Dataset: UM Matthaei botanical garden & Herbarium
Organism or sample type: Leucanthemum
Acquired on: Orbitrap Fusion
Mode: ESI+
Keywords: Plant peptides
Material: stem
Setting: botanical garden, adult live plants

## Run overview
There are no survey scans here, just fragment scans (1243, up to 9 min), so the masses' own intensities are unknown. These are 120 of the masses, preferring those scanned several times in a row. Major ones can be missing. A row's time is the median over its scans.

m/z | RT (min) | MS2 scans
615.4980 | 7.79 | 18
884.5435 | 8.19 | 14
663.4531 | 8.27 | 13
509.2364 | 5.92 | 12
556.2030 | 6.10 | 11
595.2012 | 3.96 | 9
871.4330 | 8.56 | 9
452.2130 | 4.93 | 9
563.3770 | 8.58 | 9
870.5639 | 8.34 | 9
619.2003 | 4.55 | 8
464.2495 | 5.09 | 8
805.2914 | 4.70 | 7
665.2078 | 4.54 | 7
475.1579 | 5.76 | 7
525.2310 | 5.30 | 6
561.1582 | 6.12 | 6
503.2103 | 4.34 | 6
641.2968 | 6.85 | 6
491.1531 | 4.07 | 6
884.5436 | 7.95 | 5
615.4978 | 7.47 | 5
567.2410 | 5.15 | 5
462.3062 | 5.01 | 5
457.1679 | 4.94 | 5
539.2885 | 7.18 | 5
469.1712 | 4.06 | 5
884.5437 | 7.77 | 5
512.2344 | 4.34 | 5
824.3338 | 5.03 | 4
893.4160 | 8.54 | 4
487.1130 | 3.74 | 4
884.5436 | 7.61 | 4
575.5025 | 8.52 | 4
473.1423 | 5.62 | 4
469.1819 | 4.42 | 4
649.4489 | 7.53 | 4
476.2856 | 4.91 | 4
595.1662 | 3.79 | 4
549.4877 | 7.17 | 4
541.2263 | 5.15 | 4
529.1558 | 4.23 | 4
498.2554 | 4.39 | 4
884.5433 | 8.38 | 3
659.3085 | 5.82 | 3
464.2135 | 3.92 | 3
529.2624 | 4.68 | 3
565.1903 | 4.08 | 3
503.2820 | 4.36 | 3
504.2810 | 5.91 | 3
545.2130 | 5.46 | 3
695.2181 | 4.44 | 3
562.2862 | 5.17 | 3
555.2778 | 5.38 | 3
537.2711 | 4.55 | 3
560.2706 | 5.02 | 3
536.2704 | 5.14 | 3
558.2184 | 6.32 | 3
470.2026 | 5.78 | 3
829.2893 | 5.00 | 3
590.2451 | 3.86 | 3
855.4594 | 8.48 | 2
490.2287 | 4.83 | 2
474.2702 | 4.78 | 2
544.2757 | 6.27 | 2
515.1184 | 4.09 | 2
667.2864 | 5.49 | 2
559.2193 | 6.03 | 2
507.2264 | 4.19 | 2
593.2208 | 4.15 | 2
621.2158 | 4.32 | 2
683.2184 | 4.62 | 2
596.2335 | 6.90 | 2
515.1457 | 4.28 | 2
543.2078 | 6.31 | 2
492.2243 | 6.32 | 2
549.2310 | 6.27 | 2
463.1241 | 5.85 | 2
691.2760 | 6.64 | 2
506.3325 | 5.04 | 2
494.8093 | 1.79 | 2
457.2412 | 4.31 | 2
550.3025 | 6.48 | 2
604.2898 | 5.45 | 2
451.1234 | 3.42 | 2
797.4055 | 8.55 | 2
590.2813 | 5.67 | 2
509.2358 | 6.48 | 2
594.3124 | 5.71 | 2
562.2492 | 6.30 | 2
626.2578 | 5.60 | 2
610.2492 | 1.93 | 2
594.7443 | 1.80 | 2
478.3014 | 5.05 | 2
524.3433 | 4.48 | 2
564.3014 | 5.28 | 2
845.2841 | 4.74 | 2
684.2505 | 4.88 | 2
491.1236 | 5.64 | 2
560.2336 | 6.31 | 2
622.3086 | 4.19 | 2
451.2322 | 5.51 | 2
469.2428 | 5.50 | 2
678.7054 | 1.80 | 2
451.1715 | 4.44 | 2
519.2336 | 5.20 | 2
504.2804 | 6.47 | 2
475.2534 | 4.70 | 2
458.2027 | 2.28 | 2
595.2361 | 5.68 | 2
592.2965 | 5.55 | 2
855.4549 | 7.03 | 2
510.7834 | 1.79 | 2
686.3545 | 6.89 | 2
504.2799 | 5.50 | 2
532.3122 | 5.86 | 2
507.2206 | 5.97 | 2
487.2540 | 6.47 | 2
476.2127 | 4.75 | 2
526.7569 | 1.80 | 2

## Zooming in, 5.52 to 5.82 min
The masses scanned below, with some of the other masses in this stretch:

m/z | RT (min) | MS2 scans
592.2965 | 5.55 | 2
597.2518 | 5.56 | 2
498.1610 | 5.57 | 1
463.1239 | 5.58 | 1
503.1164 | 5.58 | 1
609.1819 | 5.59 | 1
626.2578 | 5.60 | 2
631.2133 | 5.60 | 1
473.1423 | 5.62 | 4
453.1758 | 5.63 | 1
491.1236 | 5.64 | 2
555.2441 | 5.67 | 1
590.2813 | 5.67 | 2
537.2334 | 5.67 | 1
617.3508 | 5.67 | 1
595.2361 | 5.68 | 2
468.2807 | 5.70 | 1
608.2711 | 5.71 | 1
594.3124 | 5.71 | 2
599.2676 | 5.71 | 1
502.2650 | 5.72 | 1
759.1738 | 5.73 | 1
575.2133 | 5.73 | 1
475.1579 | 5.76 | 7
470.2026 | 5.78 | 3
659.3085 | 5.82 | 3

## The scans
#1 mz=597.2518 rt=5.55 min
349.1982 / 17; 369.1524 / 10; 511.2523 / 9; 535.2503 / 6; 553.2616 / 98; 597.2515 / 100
Ion C27H42NaO13+, likely [M+Na]+ of C27H42O13; structure open.

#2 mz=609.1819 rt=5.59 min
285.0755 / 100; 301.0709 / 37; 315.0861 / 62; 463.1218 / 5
Losses from the precursor: C12H20O10 to 285.0755. Tentatively COc1ccc(-c2oc3cc(OC4OC(CO)C(O)C(O)C4OC4OC(C)C(O)C(O)C4O)cc(O)c3c(=O)c2O)cc1 or a related isomer (C28H32O15, [M+H]+).

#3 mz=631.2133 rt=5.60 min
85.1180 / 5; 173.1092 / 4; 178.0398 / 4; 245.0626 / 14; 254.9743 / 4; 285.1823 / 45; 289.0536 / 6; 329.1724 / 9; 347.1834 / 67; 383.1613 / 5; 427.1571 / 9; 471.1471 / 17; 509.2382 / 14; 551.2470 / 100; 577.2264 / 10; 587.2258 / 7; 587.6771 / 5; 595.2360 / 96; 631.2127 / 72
Losses from the precursor: HCl to 595.2360, HPO3 to 551.2470.

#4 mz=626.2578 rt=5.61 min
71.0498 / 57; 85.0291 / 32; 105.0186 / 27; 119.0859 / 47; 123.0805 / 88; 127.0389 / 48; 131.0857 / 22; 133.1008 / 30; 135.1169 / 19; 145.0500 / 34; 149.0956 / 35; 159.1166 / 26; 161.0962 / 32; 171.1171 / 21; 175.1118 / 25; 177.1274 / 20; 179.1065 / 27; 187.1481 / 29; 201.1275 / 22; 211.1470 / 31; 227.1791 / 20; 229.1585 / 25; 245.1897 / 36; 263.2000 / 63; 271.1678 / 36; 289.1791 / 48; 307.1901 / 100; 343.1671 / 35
Ion formula probably C36H37N2O8+. The selected precursor is its M+1 isotope peak.

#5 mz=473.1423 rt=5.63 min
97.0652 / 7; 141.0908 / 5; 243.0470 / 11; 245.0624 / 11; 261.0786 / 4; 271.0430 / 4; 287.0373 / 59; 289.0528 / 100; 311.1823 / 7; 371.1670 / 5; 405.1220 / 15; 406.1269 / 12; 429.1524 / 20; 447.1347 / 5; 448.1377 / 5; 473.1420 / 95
Losses from the precursor: CO2 to 429.1524. Ion C22H26NaO10+, likely [M+Na]+ of C22H26O10; structure open.

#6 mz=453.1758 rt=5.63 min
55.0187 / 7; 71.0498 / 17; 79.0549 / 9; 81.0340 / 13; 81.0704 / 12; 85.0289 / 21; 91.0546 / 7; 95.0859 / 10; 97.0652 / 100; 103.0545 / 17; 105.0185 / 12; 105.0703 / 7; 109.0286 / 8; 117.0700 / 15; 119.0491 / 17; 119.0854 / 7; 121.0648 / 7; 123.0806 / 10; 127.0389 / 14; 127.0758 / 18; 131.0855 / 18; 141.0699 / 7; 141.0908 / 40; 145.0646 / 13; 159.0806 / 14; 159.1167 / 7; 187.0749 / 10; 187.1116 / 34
Composition C22H29O10+; not identified further.

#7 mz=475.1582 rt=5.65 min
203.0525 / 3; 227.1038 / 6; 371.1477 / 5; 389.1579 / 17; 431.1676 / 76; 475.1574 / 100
Ion C22H28NaO10+, likely [M+Na]+ of C22H28O10; structure open.

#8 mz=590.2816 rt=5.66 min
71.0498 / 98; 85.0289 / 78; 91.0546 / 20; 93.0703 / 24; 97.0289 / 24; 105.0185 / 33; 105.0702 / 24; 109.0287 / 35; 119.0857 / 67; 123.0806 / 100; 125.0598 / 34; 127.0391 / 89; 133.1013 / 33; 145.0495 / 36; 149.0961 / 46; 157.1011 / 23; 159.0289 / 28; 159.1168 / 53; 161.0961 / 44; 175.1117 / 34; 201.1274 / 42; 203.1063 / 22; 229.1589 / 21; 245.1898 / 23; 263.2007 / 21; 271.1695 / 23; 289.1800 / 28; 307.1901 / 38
Ion C27H44NO13+, likely [M+NH4]+ of C27H40O13; structure open.

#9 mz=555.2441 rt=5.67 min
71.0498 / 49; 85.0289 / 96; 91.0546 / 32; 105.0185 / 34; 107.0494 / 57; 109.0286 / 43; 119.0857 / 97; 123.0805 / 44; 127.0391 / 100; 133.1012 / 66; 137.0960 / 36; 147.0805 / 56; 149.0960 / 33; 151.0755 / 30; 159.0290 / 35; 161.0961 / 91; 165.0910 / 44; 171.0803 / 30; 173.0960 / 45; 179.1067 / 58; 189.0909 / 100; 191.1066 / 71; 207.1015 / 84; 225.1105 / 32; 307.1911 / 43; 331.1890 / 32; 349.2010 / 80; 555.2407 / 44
Ion C27H39O12+, likely [M+H]+ of C27H38O12; structure open.

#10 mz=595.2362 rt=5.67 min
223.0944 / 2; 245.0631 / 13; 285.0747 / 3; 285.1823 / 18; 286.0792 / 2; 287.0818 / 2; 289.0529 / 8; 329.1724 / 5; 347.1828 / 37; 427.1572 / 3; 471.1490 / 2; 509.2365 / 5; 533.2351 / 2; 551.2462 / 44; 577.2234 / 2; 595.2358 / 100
Elutes with scan 8, and together they fit one molecule, C27H40O13, as [M+NH4]+ there and [M+Na]+ here. So this ion is probably C27H40NaO13+.

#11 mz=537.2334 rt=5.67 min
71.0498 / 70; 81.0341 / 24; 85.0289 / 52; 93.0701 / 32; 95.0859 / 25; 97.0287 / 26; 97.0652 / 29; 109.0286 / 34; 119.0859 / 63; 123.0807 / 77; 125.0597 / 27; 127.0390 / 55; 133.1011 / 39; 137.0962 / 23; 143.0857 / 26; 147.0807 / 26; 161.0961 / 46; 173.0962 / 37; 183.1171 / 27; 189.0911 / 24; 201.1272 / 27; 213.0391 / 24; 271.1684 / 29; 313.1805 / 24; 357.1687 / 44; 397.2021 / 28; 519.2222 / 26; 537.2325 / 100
Ion formula probably C27H37O11+.

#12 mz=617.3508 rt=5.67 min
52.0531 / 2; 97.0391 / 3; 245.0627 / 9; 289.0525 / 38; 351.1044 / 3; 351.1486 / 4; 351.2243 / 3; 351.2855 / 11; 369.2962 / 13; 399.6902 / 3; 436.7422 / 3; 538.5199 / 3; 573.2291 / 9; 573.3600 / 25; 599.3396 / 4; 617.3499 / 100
Losses from the precursor: H2O to 599.3396, CO2 to 573.3600. Ion C29H54NaO12+, likely [M+Na]+ of C29H54O12; structure open.

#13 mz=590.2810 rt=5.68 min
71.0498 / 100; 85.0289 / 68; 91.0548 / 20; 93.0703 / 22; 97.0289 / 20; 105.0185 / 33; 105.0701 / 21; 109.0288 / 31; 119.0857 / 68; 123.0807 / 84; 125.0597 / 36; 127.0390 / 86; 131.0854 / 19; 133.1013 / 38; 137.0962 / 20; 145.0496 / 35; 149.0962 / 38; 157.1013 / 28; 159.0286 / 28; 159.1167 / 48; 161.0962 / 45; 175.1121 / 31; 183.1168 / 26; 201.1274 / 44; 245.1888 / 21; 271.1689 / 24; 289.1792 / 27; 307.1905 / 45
Ion C27H44NO13+, likely [M+NH4]+ of C27H40O13; structure open.

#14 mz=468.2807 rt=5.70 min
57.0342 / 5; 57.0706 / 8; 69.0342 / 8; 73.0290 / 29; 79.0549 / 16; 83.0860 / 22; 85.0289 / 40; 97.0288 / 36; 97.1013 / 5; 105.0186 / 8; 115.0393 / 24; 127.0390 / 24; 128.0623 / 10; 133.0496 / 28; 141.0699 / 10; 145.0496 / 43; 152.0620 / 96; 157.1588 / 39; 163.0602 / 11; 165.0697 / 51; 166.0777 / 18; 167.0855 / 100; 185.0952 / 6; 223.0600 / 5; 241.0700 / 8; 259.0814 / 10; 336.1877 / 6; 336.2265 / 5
Ion formula probably C21H42NO10+.

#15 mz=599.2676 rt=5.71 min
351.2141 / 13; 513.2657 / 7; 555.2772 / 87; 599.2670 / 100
Losses from the precursor: CO2 to 555.2772. Ion formula probably C27H44NaO13+. A better scan would help confirm this.

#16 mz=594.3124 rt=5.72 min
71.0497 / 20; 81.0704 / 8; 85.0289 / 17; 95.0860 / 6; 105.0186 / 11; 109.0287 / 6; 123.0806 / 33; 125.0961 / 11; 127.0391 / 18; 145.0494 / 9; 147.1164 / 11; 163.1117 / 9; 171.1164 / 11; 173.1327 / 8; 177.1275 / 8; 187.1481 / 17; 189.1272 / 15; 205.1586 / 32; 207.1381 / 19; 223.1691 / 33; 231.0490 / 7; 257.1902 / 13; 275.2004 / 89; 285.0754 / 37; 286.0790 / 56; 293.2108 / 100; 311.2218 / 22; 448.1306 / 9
Ion C27H48NO13+, likely [M+NH4]+ of C27H44O13; structure open.

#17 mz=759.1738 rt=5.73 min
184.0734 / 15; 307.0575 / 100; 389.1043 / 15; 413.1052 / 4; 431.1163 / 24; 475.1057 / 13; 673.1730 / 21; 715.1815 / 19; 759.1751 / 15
Losses from the precursor: C3H2O3 to 673.1730. Candidate ion formulas, none certain: C33H36NaO19+, score 0.60; C30H35N2O21+, score 0.08. The first would be C33H36O19 as [M+Na]+.

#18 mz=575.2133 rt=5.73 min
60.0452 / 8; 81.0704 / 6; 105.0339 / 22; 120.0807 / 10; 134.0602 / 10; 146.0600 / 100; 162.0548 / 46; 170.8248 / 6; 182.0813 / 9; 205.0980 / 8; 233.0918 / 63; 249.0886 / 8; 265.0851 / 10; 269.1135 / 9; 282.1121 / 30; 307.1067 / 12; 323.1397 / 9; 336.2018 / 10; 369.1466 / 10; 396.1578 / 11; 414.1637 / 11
Small ions: 120.0807 C8H10N+, 81.0704 C6H9+, 60.0452 C2H6NO+.

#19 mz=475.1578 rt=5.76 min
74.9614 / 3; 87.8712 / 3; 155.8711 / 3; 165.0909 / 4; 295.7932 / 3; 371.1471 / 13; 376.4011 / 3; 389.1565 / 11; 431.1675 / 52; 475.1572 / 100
Ion C22H28NaO10+, likely [M+Na]+ of C22H28O10; structure open.

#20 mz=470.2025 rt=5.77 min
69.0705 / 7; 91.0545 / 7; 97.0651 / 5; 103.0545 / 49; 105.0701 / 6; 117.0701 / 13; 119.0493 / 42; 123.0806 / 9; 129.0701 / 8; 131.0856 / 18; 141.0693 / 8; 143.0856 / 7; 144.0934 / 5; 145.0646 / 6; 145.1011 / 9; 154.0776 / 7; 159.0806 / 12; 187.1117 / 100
Comes out with scan 7, and the two masses fit one molecule, C22H28O10, as [M+Na]+ there and [M+NH4]+ here. That would make the ion C22H32NO10+.

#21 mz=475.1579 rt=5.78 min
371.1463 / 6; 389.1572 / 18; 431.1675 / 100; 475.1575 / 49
Ion C22H28NaO10+, likely [M+Na]+ of C22H28O10; structure open.

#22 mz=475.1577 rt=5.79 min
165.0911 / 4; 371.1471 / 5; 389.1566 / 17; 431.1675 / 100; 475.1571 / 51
Ion C22H28NaO10+, likely [M+Na]+ of C22H28O10; structure open.

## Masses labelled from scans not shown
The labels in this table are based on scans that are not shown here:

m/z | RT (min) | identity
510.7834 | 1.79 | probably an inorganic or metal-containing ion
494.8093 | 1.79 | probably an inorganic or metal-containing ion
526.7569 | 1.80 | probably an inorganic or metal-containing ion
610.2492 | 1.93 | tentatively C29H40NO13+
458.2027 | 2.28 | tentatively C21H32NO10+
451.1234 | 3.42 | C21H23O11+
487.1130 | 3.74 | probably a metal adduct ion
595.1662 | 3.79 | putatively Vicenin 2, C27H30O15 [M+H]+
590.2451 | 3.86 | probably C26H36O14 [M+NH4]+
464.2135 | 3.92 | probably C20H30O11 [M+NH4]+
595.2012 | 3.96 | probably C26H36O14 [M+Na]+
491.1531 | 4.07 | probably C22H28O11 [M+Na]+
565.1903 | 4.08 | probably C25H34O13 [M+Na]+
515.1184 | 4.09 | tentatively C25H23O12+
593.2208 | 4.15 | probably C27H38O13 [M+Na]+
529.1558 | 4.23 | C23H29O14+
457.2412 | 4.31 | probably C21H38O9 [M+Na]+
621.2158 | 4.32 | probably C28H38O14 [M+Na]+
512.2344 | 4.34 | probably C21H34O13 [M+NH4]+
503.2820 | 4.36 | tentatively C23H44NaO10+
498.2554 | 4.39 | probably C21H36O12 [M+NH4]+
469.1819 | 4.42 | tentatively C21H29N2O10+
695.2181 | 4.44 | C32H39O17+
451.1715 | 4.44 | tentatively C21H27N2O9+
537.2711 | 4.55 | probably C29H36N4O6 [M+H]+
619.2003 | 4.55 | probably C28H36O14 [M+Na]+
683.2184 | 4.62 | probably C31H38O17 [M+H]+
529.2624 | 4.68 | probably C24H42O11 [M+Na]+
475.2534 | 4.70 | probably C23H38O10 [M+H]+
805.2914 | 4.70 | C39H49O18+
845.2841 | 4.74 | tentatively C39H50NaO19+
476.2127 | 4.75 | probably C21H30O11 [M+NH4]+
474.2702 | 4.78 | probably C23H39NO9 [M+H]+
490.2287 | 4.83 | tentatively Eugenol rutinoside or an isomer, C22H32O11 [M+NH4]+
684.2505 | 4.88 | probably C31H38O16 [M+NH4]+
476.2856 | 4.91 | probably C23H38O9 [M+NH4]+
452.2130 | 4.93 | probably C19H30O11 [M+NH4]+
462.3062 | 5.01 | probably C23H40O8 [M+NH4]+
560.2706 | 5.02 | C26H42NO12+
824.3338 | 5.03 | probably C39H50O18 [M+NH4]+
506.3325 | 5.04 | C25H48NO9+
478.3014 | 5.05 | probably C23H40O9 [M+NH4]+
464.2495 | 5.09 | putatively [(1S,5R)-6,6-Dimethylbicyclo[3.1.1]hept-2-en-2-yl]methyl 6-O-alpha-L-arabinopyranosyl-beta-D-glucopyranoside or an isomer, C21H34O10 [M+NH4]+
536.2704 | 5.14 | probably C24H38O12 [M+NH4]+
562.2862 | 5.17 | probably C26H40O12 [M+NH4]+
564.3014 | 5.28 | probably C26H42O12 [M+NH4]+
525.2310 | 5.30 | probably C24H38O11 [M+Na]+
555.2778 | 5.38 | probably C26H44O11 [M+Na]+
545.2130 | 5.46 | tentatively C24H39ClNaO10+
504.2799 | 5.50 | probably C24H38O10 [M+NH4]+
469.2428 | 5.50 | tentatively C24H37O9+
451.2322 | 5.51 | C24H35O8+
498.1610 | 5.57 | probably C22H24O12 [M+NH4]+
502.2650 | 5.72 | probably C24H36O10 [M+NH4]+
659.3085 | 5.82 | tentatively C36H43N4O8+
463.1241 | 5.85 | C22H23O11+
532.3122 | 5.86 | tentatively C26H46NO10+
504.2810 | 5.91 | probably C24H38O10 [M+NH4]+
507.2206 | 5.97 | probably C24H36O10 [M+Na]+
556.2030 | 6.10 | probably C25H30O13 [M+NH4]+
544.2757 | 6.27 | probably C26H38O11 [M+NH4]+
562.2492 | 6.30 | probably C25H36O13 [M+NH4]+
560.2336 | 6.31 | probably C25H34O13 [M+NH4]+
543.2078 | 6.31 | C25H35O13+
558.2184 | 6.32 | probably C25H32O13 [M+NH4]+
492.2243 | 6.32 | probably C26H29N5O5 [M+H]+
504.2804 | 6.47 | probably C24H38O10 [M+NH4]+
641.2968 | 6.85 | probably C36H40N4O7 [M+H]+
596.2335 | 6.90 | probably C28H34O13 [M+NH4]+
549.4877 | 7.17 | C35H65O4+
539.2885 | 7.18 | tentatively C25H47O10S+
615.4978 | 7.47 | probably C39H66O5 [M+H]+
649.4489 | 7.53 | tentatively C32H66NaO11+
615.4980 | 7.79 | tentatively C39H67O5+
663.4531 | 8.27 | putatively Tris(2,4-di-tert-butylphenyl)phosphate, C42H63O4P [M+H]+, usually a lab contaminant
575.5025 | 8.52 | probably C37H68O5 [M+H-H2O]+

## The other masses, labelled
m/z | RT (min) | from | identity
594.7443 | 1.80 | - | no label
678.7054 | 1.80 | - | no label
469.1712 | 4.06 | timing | probably [M+H]+ of the molecule that gives 491.1531 (C22H28O11)
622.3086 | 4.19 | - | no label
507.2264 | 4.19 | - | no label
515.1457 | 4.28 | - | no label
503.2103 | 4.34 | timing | probably [M+Na]+ of the molecule that gives 498.2554 (C21H36O12)
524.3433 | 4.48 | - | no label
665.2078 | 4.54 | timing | probably [M+H-H2O]+ of the molecule that gives 683.2184 (C31H38O17)
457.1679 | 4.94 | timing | probably [M+Na]+ of the molecule that gives 452.2130 (C19H30O11)
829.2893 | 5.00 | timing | probably [M+Na]+ of the molecule that gives 824.3338 (C39H50O18)
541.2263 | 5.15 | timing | probably [M+Na]+ of the molecule that gives 536.2704 (C24H38O12)
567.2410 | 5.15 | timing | probably [M+Na]+ of the molecule that gives 562.2862 (C26H40O12)
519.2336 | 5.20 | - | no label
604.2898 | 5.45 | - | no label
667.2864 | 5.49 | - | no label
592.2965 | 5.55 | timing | probably [M+NH4]+ of the molecule that gives 597.2518 (C27H42O13)
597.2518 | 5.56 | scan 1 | probably C27H42O13 [M+Na]+
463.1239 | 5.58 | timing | probably [M+H-H2O]+ of the molecule that gives 498.1610 (C22H24O12)
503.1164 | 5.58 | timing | probably [M+Na]+ of the molecule that gives 498.1610 (C22H24O12)
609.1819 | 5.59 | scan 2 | tentatively COc1ccc(-c2oc3cc(OC4OC(CO)C(O)C(O)C4OC4OC(C)C(O)C(O)C4O)cc(O)c3c(=O)c2O)cc1 or an isomer, C28H32O15 [M+H]+
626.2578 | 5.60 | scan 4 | perhaps an isotope peak of C36H37N2O8+
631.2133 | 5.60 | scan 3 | no label
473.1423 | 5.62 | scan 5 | probably C22H26O10 [M+Na]+
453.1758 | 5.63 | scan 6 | C22H29O10+
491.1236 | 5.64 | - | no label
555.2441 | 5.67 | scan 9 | probably C27H38O12 [M+H]+
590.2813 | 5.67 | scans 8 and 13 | probably C27H40O13 [M+NH4]+
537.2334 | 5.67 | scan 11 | tentatively C27H37O11+
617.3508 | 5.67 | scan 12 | probably C29H54O12 [M+Na]+
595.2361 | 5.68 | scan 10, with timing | probably [M+Na]+ of the molecule that gives 590.2813 (C27H40O13)
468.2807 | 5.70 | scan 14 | tentatively C21H42NO10+
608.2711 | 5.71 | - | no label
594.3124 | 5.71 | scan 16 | probably C27H44O13 [M+NH4]+
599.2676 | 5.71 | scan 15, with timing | probably [M+Na]+ of the molecule that gives 594.3124 (C27H44O13)
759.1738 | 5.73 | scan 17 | no label
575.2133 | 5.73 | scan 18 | no label
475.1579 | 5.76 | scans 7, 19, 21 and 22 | probably C22H28O10 [M+Na]+
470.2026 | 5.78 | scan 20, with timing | probably [M+NH4]+ of the molecule that gives 475.1579 (C22H28O10)
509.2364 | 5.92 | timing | probably [M+Na]+ of the molecule that gives 504.2810 (C24H38O10)
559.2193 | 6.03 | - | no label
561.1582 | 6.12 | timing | probably [M+Na]+ of the molecule that gives 556.2030 (C25H30O13)
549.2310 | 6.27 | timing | probably [M+Na]+ of the molecule that gives 544.2757 (C26H38O11)
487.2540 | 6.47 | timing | probably [M+H]+ of the molecule that gives 504.2804 (C24H38O10)
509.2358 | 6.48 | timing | probably [M+Na]+ of the molecule that gives 504.2804 (C24H38O10)
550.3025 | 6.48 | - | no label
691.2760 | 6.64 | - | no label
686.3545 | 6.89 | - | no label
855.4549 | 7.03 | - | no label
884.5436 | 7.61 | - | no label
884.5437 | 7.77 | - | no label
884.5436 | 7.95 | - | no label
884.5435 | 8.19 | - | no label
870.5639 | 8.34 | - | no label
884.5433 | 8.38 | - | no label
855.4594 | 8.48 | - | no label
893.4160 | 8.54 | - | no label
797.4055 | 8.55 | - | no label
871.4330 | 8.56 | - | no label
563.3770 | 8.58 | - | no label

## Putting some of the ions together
- At 4.07 min, 2 masses probably come from one molecule, C22H28O11: 491.1531 [M+Na]+ and 469.1712 [M+H]+.
- At 4.39 min, 2 masses probably come from one molecule, C21H36O12: 498.2554 [M+NH4]+ and 503.2103 [M+Na]+.
- At 4.62 min, 2 masses probably come from one molecule, C31H38O17: 683.2184 [M+H]+ and 665.2078 [M+H-H2O]+.
- At 4.93 min, 2 masses probably come from one molecule, C19H30O11: 452.2130 [M+NH4]+ and 457.1679 [M+Na]+.
- At 5.03 min, 2 masses probably come from one molecule, C39H50O18: 824.3338 [M+NH4]+ and 829.2893 [M+Na]+.
- At 5.14 min, 2 masses probably come from one molecule, C24H38O12: 536.2704 [M+NH4]+ and 541.2263 [M+Na]+.
- At 5.17 min, 2 masses probably come from one molecule, C26H40O12: 562.2862 [M+NH4]+ and 567.2410 [M+Na]+.
- At 5.56 min, 2 masses probably come from one molecule, C27H42O13: 597.2518 [M+Na]+ and 592.2965 [M+NH4]+.
- At 5.57 min, 3 masses probably come from one molecule, C22H24O12: 498.1610 [M+NH4]+, 503.1164 [M+Na]+ and 463.1239 [M+H-H2O]+.
- At 5.67 min, 2 masses probably come from one molecule, C27H40O13: 590.2813 [M+NH4]+ and 595.2361 [M+Na]+.
- At 5.71 min, 2 masses probably come from one molecule, C27H44O13: 594.3124 [M+NH4]+ and 599.2676 [M+Na]+.
- At 5.76 min, 2 masses probably come from one molecule, C22H28O10: 475.1579 [M+Na]+ and 470.2026 [M+NH4]+.
- At 5.91 min, 2 masses probably come from one molecule, C24H38O10: 504.2810 [M+NH4]+ and 509.2364 [M+Na]+.
- At 6.10 min, 2 masses probably come from one molecule, C25H30O13: 556.2030 [M+NH4]+ and 561.1582 [M+Na]+.
- At 6.27 min, 2 masses probably come from one molecule, C26H38O11: 544.2757 [M+NH4]+ and 549.2310 [M+Na]+.
- At 6.47 min, 3 masses probably come from one molecule, C24H38O10: 504.2804 [M+NH4]+, 487.2540 [M+H]+ and 509.2358 [M+Na]+.